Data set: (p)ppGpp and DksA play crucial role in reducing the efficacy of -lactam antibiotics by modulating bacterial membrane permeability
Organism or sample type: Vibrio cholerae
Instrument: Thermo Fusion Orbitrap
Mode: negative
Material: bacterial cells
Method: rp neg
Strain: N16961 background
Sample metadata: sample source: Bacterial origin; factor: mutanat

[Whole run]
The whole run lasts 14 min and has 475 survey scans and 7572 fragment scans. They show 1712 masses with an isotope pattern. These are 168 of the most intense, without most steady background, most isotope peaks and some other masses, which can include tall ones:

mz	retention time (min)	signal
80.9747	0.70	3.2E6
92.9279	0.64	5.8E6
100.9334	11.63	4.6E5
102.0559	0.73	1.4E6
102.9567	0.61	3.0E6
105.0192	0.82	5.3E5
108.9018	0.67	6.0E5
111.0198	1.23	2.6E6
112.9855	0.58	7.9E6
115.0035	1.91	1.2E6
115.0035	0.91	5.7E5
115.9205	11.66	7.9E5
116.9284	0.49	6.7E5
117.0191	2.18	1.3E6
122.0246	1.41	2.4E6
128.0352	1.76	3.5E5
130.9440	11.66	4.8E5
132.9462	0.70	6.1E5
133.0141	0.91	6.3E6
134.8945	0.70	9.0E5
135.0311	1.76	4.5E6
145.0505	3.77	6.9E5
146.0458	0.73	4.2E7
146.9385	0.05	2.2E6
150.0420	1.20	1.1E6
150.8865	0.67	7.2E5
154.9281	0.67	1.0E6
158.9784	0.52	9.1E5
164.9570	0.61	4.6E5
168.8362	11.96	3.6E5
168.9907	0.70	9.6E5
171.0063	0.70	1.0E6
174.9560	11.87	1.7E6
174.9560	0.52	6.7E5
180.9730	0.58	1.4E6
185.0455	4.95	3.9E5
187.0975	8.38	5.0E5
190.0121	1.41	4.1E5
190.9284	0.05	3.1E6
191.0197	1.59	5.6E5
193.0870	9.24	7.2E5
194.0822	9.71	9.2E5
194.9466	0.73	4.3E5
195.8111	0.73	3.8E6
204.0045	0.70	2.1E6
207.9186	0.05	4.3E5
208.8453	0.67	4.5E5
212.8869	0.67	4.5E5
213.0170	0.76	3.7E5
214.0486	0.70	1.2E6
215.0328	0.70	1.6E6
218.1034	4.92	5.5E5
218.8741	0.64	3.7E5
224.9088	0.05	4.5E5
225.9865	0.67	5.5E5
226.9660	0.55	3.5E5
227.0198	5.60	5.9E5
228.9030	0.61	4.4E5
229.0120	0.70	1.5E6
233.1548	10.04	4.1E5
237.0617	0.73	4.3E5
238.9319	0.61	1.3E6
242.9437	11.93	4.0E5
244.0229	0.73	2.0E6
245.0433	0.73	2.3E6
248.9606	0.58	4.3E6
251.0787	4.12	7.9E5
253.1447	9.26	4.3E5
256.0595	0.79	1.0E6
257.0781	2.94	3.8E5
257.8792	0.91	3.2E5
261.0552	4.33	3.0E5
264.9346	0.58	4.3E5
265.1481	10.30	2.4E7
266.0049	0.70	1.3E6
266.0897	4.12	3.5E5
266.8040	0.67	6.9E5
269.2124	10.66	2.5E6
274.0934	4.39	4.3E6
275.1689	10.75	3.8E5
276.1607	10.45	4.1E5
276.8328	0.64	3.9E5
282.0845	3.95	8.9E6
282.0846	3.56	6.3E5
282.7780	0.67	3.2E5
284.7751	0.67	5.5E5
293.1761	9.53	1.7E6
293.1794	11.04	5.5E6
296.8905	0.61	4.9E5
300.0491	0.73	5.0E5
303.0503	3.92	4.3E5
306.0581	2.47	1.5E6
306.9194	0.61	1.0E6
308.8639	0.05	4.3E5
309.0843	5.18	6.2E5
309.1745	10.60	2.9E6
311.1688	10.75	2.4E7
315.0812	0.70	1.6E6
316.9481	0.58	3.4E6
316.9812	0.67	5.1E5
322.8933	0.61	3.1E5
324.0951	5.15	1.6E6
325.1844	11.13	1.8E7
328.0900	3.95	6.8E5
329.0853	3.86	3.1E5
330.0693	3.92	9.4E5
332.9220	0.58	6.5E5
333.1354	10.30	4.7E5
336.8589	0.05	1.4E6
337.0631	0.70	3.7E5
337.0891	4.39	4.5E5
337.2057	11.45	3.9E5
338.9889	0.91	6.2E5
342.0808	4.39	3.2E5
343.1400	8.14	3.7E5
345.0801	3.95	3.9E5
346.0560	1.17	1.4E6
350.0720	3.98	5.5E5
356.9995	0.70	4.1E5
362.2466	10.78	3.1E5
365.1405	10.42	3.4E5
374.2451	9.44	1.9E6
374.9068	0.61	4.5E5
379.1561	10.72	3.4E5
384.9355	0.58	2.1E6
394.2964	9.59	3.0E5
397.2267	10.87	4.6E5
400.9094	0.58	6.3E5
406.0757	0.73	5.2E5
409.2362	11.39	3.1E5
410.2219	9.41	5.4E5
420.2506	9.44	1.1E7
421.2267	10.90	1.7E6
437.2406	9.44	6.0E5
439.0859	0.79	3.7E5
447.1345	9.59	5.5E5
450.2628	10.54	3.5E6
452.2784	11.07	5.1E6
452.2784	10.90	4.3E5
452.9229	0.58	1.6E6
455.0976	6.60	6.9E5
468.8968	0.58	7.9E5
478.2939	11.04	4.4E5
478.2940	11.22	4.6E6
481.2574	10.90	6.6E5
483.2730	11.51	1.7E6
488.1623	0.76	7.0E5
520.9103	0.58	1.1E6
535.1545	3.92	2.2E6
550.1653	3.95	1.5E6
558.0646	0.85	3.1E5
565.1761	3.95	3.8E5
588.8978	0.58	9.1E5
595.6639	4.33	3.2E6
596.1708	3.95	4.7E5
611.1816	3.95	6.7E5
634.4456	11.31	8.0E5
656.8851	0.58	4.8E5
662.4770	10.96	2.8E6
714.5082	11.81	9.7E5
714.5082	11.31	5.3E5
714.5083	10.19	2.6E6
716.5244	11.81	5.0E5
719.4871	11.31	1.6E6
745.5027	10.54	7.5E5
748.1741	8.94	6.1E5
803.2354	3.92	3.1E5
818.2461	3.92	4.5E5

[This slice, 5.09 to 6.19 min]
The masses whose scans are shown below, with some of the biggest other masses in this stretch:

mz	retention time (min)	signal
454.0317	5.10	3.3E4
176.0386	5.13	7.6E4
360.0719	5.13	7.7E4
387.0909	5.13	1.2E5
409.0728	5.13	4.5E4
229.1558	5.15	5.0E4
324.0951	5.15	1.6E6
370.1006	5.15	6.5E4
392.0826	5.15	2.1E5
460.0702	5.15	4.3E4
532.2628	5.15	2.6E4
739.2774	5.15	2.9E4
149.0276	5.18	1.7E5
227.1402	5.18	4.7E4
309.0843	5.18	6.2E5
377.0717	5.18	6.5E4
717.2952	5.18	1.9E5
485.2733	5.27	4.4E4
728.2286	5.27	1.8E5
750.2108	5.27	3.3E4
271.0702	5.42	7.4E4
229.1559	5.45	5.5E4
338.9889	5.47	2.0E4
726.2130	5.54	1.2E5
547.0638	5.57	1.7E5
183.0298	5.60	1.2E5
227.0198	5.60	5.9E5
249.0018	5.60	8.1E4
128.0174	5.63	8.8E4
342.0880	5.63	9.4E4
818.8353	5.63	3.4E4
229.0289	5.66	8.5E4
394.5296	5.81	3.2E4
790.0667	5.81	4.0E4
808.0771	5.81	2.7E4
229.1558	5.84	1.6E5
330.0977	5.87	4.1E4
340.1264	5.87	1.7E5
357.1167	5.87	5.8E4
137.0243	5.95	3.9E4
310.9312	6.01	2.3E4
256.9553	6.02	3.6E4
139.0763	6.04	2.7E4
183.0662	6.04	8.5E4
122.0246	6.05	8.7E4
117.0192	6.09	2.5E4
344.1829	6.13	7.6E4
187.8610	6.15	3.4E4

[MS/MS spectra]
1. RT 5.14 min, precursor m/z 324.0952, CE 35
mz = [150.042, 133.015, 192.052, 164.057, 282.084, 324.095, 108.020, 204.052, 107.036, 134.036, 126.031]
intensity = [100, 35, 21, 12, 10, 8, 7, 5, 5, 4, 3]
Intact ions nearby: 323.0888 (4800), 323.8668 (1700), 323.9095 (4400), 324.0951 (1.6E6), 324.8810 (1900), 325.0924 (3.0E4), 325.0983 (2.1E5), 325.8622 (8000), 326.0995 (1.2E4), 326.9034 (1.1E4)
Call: Composition C12H14N5O6-; not identified further.
Peaks:
- 107.036 C4H3N4-
- 108.020 C4H2N3O-
- 134.036 C6H4N3O- (loss of C6H10N2O5)
- 150.042 C5H4N5O- (loss of C7H10O5)
- 164.057 C6H6N5O- (loss of C6H8O5)
- 192.052 C7H6N5O2- (loss of C5H8O4)
- 204.052 C8H6N5O2- (loss of C4H8O4)
- 282.084 C10H12N5O5- (loss of C2H2O)
- 324.095 C12H14N5O6- (precursor)

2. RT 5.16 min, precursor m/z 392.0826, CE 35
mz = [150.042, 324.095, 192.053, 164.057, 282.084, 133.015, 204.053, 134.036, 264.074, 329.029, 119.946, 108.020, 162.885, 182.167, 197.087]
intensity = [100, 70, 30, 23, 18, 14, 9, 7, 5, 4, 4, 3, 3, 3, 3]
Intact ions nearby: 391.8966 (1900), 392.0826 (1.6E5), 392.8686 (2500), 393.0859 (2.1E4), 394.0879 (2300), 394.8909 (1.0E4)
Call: Comes out with scan 1, and the two masses fit one molecule, C12H15N5O6, as [M-H]- there and [M-H+HCOONa]- here. So this ion is probably C13H15N5NaO8-.
Peaks:
- 134.036 C6H4N3O-
- 150.042 C5H4N5O-
- 164.057 C6H6N5O-
- 192.053 C7H6N5O2-
- 204.053 C8H6N5O2- (loss of C5H9NaO6)
- 264.074 C10H10N5O4- (loss of C3H5NaO4)
- 282.084 C10H12N5O5- (loss of C3H3NaO3)
- 324.095 C12H14N5O6- (loss of CHNaO2)

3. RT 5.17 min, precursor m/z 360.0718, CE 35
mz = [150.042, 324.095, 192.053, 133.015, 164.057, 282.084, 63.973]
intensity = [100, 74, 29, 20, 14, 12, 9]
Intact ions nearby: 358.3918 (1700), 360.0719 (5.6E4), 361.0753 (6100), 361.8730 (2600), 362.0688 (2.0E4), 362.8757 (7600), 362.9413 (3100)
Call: Comes out with scan 1, and the two masses fit one molecule, C12H15N5O6, as [M-H]- there and [M+Cl]- here. That would make the ion C12H15ClN5O6-.
Candidates for C12H15N5O6 [M+Cl]-, with the chance of each:
- CC(=O)OCC1OC(n2cnc3c(=O)[nH]c(N)nc32)C(O)C1O (18%)
- CC(=O)Nc1nc2c(ncn2C2OC(CO)C(O)C2O)c(=O)[nH]1 (6%)
- something else (76%)
Peaks:
- 150.042 C5H4N5O-
- 164.057 C6H6N5O- (loss of C6H9ClO5)
- 192.053 C7H6N5O2- (loss of C5H9ClO4)
- 282.084 C10H12N5O5- (loss of C2H3ClO)
- 324.095 C12H14N5O6- (loss of HCl)

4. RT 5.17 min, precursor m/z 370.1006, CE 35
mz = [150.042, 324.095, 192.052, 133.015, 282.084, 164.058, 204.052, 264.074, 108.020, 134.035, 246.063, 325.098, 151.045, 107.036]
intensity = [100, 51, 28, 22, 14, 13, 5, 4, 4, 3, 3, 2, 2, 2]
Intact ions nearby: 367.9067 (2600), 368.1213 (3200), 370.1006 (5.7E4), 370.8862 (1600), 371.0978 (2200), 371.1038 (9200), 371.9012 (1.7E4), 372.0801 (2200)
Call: Appears at about the same time as scan 3, and together they fit one molecule, C12H15N5O6, as [M+Cl]- there and [M+HCOO]- here. So this ion is probably C13H16N5O8-.
Peaks:
- 150.042 C5H4N5O-
- 164.058 C6H6N5O-
- 192.052 C7H6N5O2- (loss of C6H10O6)
- 204.052 C8H6N5O2- (loss of C5H10O6)
- 264.074 C10H10N5O4- (loss of C3H6O4)
- 282.084 C10H12N5O5- (loss of C3H4O3)
- 324.095 C12H14N5O6- (loss of CH2O2)

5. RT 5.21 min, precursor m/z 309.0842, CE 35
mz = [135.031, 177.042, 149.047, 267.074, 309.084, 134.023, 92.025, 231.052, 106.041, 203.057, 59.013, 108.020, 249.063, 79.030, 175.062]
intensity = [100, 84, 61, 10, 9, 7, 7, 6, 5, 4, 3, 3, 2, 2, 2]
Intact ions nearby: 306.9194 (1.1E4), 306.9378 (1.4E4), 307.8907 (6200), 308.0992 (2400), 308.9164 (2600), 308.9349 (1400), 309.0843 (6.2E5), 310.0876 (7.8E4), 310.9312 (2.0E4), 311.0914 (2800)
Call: Composition C12H13N4O6-; not identified further.
Peaks:
- 92.025 C4H2N3-
- 106.041 C5H4N3-
- 135.031 C5H3N4O- (loss of C7H10O5)
- 149.047 C6H5N4O- (loss of C6H8O5)
- 177.042 C7H5N4O2- (loss of C5H8O4)
- 231.052 C10H7N4O3- (loss of C2H6O3)
- 267.074 C10H11N4O5- (loss of C2H2O)
- 309.084 C12H13N4O6- (precursor)

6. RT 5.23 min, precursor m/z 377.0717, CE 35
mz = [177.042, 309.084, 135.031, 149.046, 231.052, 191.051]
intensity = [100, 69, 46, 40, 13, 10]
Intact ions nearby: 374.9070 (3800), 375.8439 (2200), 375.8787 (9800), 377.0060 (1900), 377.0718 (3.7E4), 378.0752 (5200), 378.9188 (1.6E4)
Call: C13H14N4NaO8-; most likely C12H14N4O6 as [M-H+HCOONa]-. No structure assigned. Another ion of the same compound would help confirm this.
Peaks:
- 135.031 C5H3N4O-
- 149.046 C6H5N4O-
- 177.042 C7H5N4O2-
- 231.052 C10H7N4O3- (loss of C3H7NaO5)
- 309.084 C12H13N4O6- (loss of CHNaO2)

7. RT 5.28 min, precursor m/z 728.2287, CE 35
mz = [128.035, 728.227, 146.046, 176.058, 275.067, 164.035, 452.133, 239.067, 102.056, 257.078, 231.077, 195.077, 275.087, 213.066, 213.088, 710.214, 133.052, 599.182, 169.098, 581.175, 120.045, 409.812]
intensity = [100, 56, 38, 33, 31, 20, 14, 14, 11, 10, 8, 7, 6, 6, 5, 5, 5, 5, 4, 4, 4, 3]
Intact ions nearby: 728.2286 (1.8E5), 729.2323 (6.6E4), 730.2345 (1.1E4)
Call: C30H34N9O13-; most likely C30H35N9O13 as [M-H]-. No structure assigned. Class: Carboxylic acids and derivatives.
Peaks:
- 102.056 C4H8NO2-
- 128.035 C5H6NO3-
- 133.052 C6H5N4-
- 146.046 C5H8NO4-
- 164.035 C8H6NO3-
- 169.098 C8H13N2O2-
- 176.058 C7H6N5O-
- 195.077 C9H11N2O3-
- 213.066 C12H9N2O2-
- 213.088 C9H13N2O4-
- 231.077 C12H11N2O3-
- 239.067 C10H11N2O5-
- 710.214 C30H32N9O12- (loss of H2O)
- 728.227 C30H34N9O13- (precursor)

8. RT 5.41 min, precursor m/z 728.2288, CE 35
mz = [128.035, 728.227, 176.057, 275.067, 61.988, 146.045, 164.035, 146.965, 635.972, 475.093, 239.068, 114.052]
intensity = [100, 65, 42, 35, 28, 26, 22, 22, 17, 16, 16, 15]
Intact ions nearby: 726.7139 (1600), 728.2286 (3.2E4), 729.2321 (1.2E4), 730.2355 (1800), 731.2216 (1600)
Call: Composition C30H34N9O13-; not identified further. Class: Carboxylic acids and derivatives.
Peaks:
- 128.035 C5H6NO3-
- 146.045 C5H8NO4-
- 164.035 C8H6NO3-
- 728.227 C30H34N9O13- (precursor)

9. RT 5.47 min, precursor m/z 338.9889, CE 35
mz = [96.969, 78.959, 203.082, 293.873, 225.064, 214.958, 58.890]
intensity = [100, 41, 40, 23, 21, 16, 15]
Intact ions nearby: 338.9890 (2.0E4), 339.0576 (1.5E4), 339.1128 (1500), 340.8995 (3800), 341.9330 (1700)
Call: C6H13O12P2-; most likely C6H14O12P2 as [M-H]-. No structure assigned.
Peaks:
- 78.959 O3P-
- 96.969 H2O4P-

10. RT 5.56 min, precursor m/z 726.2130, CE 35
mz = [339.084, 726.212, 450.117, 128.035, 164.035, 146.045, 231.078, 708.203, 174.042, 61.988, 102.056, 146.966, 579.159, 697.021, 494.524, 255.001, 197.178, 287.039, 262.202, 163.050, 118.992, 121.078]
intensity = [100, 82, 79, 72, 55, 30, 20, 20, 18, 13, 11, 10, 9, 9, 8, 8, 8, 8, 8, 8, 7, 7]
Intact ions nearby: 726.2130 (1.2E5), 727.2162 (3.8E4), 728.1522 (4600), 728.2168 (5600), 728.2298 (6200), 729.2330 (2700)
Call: Composition C30H32N9O13-; not identified further.
Peaks:
- 102.056 C4H8NO2-
- 121.078 C7H9N2-
- 128.035 C5H6NO3-
- 146.045 C5H8NO4-
- 163.050 C8H7N2O2-
- 164.035 C8H6NO3-
- 174.042 C7H4N5O-
- 231.078 C12H11N2O3-
- 339.084 C15H11N6O4-
- 579.159 C25H23N8O9- (loss of C5H9NO4)
- 726.212 C30H32N9O13- (precursor)

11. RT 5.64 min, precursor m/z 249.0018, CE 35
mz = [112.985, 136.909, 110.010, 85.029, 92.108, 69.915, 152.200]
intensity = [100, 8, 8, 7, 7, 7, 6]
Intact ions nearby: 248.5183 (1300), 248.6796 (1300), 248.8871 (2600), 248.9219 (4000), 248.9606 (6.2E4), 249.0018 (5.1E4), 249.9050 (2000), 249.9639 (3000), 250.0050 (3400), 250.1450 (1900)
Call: Likely inorganic or metal-containing ion. This scan alone may not settle the call. The spectrum may be mixed.

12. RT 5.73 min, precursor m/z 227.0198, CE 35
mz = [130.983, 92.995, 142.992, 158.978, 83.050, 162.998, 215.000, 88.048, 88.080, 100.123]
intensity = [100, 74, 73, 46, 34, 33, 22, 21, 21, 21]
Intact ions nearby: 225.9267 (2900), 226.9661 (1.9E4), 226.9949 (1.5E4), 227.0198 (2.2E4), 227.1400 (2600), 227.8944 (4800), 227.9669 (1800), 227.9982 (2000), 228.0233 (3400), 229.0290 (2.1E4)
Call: Composition C9H7O7-; not identified further. This scan alone may not settle the call. Much of the strong signal is not assigned to this ion. The spectrum may be mixed.

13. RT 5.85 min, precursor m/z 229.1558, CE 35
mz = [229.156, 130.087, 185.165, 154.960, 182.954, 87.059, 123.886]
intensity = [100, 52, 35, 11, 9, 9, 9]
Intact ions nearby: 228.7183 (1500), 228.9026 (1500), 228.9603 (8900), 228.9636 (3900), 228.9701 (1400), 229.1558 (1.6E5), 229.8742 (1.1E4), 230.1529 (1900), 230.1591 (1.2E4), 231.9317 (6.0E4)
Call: C11H21N2O3-; most likely C11H22N2O3 as [M-H]-. No structure assigned. Class: Carboxylic acids and derivatives.
Candidates for C11H22N2O3 [M-H]-, with the chance of each:
- Valylleucine, CC(C)CC(NC(=O)C(N)C(C)C)C(=O)O (12%)
- ValylIsoleucine, CCC(C)C(NC(=O)C(N)C(C)C)C(=O)O (7%)
- something else (81%)
Peaks:
- 130.087 C6H12NO2- (loss of C5H9NO)
- 185.165 C10H21N2O- (loss of CO2)
- 229.156 C11H21N2O3- (precursor)

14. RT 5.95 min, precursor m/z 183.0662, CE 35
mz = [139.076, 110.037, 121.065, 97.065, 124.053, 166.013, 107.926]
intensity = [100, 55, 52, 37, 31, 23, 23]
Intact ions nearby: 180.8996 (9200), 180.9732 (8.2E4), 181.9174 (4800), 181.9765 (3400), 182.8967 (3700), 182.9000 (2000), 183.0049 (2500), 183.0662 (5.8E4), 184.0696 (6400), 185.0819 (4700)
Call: C9H11O4-; most likely C9H12O4 as [M-H]-. No structure assigned.
Peaks:
- 97.065 C6H9O- (loss of C3H2O3)
- 110.037 C6H6O2-•
- 121.065 C8H9O- (loss of CH2O3)
- 124.053 C7H8O2-•
- 139.076 C8H11O2- (loss of CO2)

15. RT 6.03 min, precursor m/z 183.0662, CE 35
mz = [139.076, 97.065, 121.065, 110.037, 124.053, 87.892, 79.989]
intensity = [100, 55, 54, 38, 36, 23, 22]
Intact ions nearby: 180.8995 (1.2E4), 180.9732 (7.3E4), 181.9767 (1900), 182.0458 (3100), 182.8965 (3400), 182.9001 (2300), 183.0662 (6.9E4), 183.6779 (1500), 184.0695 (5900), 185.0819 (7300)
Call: C9H11O4-; most likely C9H12O4 as [M-H]-. No structure assigned.
Peaks:
- 97.065 C6H9O- (loss of C3H2O3)
- 110.037 C6H6O2-•
- 121.065 C8H9O- (loss of CH2O3)
- 124.053 C7H8O2-•
- 139.076 C8H11O2- (loss of CO2)

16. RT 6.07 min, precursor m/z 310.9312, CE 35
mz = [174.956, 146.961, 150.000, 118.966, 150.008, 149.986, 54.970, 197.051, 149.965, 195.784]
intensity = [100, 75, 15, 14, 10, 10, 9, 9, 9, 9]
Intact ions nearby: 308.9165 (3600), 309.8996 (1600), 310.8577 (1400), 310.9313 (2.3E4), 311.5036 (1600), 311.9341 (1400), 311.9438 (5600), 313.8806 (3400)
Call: Likely inorganic or metal-containing ion.

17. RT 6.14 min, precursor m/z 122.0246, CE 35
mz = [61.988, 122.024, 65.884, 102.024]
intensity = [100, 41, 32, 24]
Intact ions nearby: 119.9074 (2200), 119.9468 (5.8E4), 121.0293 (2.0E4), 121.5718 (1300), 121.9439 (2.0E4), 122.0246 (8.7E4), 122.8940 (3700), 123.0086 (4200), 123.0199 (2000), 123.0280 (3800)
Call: Best ion formula, uncertain: C6H4NO2-. This scan alone may not settle the call. Much of the strong signal is not assigned to this ion.

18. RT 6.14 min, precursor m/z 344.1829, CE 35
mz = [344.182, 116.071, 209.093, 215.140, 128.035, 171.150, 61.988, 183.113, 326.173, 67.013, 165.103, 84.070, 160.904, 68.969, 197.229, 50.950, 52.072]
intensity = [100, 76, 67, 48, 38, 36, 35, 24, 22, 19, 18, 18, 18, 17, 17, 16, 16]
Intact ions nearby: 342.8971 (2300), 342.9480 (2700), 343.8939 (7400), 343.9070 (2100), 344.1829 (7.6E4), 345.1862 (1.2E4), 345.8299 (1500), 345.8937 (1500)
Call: Composition C15H26N3O6-; not identified further.
Peaks:
- 116.071 C5H10NO2-
- 128.035 C5H6NO3-
- 165.103 C9H13N2O- (loss of C6H13NO5)
- 171.150 C9H19N2O- (loss of C6H7NO5)
- 183.113 C9H15N2O2- (loss of C6H11NO4)
- 209.093 C10H13N2O3- (loss of C5H13NO3)
- 215.140 C10H19N2O3- (loss of C5H7NO3)
- 344.182 C15H26N3O6- (precursor)

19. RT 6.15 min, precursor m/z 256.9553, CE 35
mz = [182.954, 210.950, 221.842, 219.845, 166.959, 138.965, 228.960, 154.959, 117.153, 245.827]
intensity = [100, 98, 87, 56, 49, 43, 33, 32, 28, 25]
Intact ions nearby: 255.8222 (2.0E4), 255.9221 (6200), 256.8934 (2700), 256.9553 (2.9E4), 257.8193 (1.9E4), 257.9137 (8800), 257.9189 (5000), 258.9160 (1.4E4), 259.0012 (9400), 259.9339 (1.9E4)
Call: Likely inorganic or metal-containing ion.

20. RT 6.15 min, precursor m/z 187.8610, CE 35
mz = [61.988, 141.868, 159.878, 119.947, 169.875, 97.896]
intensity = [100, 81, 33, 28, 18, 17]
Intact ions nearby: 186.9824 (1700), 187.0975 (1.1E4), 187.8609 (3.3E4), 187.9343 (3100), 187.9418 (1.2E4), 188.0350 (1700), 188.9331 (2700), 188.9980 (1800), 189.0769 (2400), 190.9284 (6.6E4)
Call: Likely inorganic or metal-containing ion.

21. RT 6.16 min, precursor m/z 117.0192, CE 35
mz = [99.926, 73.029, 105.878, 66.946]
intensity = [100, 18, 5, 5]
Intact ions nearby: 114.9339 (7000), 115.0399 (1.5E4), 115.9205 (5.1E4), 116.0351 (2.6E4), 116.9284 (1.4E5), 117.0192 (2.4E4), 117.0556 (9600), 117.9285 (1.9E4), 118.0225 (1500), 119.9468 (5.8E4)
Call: Composition C4H5O4-; not identified further. Much of the strong signal is not assigned to this ion. The spectrum may be mixed.

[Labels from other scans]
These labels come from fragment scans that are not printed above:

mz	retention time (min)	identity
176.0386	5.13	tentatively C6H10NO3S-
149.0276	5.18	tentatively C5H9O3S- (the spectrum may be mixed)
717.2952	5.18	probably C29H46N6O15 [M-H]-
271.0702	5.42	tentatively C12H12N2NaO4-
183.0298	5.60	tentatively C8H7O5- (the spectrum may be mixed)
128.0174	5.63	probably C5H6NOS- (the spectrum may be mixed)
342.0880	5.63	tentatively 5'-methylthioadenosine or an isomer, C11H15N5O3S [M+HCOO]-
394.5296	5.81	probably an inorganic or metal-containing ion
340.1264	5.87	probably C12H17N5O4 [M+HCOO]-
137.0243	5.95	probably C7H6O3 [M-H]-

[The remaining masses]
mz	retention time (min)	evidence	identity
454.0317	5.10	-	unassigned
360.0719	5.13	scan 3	probably C12H15N5O6 [M+Cl]-
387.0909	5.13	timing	probably [M+NO3]- of the molecule that gives 360.0719 (C12H15N5O6)
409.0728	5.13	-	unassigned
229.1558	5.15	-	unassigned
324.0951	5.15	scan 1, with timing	probably [M-H]- of the molecule that gives 360.0719 (C12H15N5O6)
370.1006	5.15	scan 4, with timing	probably [M+HCOO]- of the molecule that gives 360.0719 (C12H15N5O6)
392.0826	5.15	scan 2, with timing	probably [M-H+HCOONa]- of the molecule that gives 360.0719 (C12H15N5O6)
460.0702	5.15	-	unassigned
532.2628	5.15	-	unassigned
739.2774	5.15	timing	probably [M+Na-2H]- of the molecule that gives 717.2952 (C29H46N6O15)
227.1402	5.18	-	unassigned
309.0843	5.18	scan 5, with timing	probably [M-H]- of the molecule that gives 377.0717 (C12H14N4O6)
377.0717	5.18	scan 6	probably C12H14N4O6 [M-H+HCOONa]-
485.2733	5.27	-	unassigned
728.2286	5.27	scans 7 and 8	probably C30H35N9O13 [M-H]-
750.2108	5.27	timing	probably [M+Na-2H]- of the molecule that gives 728.2286 (C30H35N9O13)
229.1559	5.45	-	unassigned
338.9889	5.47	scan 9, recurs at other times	probably C6H14O12P2 [M-H]- (perhaps background, or a peak's tail)
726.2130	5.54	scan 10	C30H32N9O13-
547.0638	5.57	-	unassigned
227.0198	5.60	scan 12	probably C9H7O7- (the spectrum may be mixed)
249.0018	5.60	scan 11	probably an inorganic or metal-containing ion
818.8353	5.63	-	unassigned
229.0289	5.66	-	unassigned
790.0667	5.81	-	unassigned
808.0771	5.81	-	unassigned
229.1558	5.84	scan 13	probably C11H22N2O3 [M-H]-
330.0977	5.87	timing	probably [M+Cl]- of the molecule that gives 340.1264 (C12H17N5O4)
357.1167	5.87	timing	probably [M+NO3]- of the molecule that gives 340.1264 (C12H17N5O4)
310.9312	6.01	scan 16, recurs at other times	probably an inorganic or metal-containing ion (perhaps background, or a peak's tail)
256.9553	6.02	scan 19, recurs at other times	probably an inorganic or metal-containing ion (perhaps background, or a peak's tail)
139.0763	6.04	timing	probably an in-source fragment of the molecule that gives 183.0662 (C9H12O4)
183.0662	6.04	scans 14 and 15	probably C9H12O4 [M-H]-
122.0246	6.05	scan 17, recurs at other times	tentatively C6H4NO2- (the spectrum may be mixed) (perhaps background, or a peak's tail)
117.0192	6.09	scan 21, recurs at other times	probably C4H5O4- (the spectrum may be mixed) (perhaps background, or a peak's tail)
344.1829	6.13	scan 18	C15H26N3O6-
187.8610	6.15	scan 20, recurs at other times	probably an inorganic or metal-containing ion (perhaps background, or a peak's tail)

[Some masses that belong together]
- At 5.13 min, 5 masses probably come from one molecule, C12H15N5O6: 360.0719 [M+Cl]-, 324.0951 [M-H]-, 370.1006 [M+HCOO]-, 387.0909 [M+NO3]- and 392.0826 [M-H+HCOONa]-.
- At 5.18 min, 2 masses probably come from one molecule, C12H14N4O6: 377.0717 [M-H+HCOONa]- and 309.0843 [M-H]-.
- At 5.18 min, 2 masses probably come from one molecule, C29H46N6O15: 717.2952 [M-H]- and 739.2774 [M+Na-2H]-.
- At 5.27 min, 2 masses probably come from one molecule, C30H35N9O13: 728.2286 [M-H]- and 750.2108 [M+Na-2H]-.
- At 5.87 min, 3 masses probably come from one molecule, C12H17N5O4: 340.1264 [M+HCOO]-, 330.0977 [M+Cl]- and 357.1167 [M+NO3]-.
- At 6.04 min, 2 masses probably come from one molecule, C9H12O4: 183.0662 [M-H]- and 139.0763 fragment.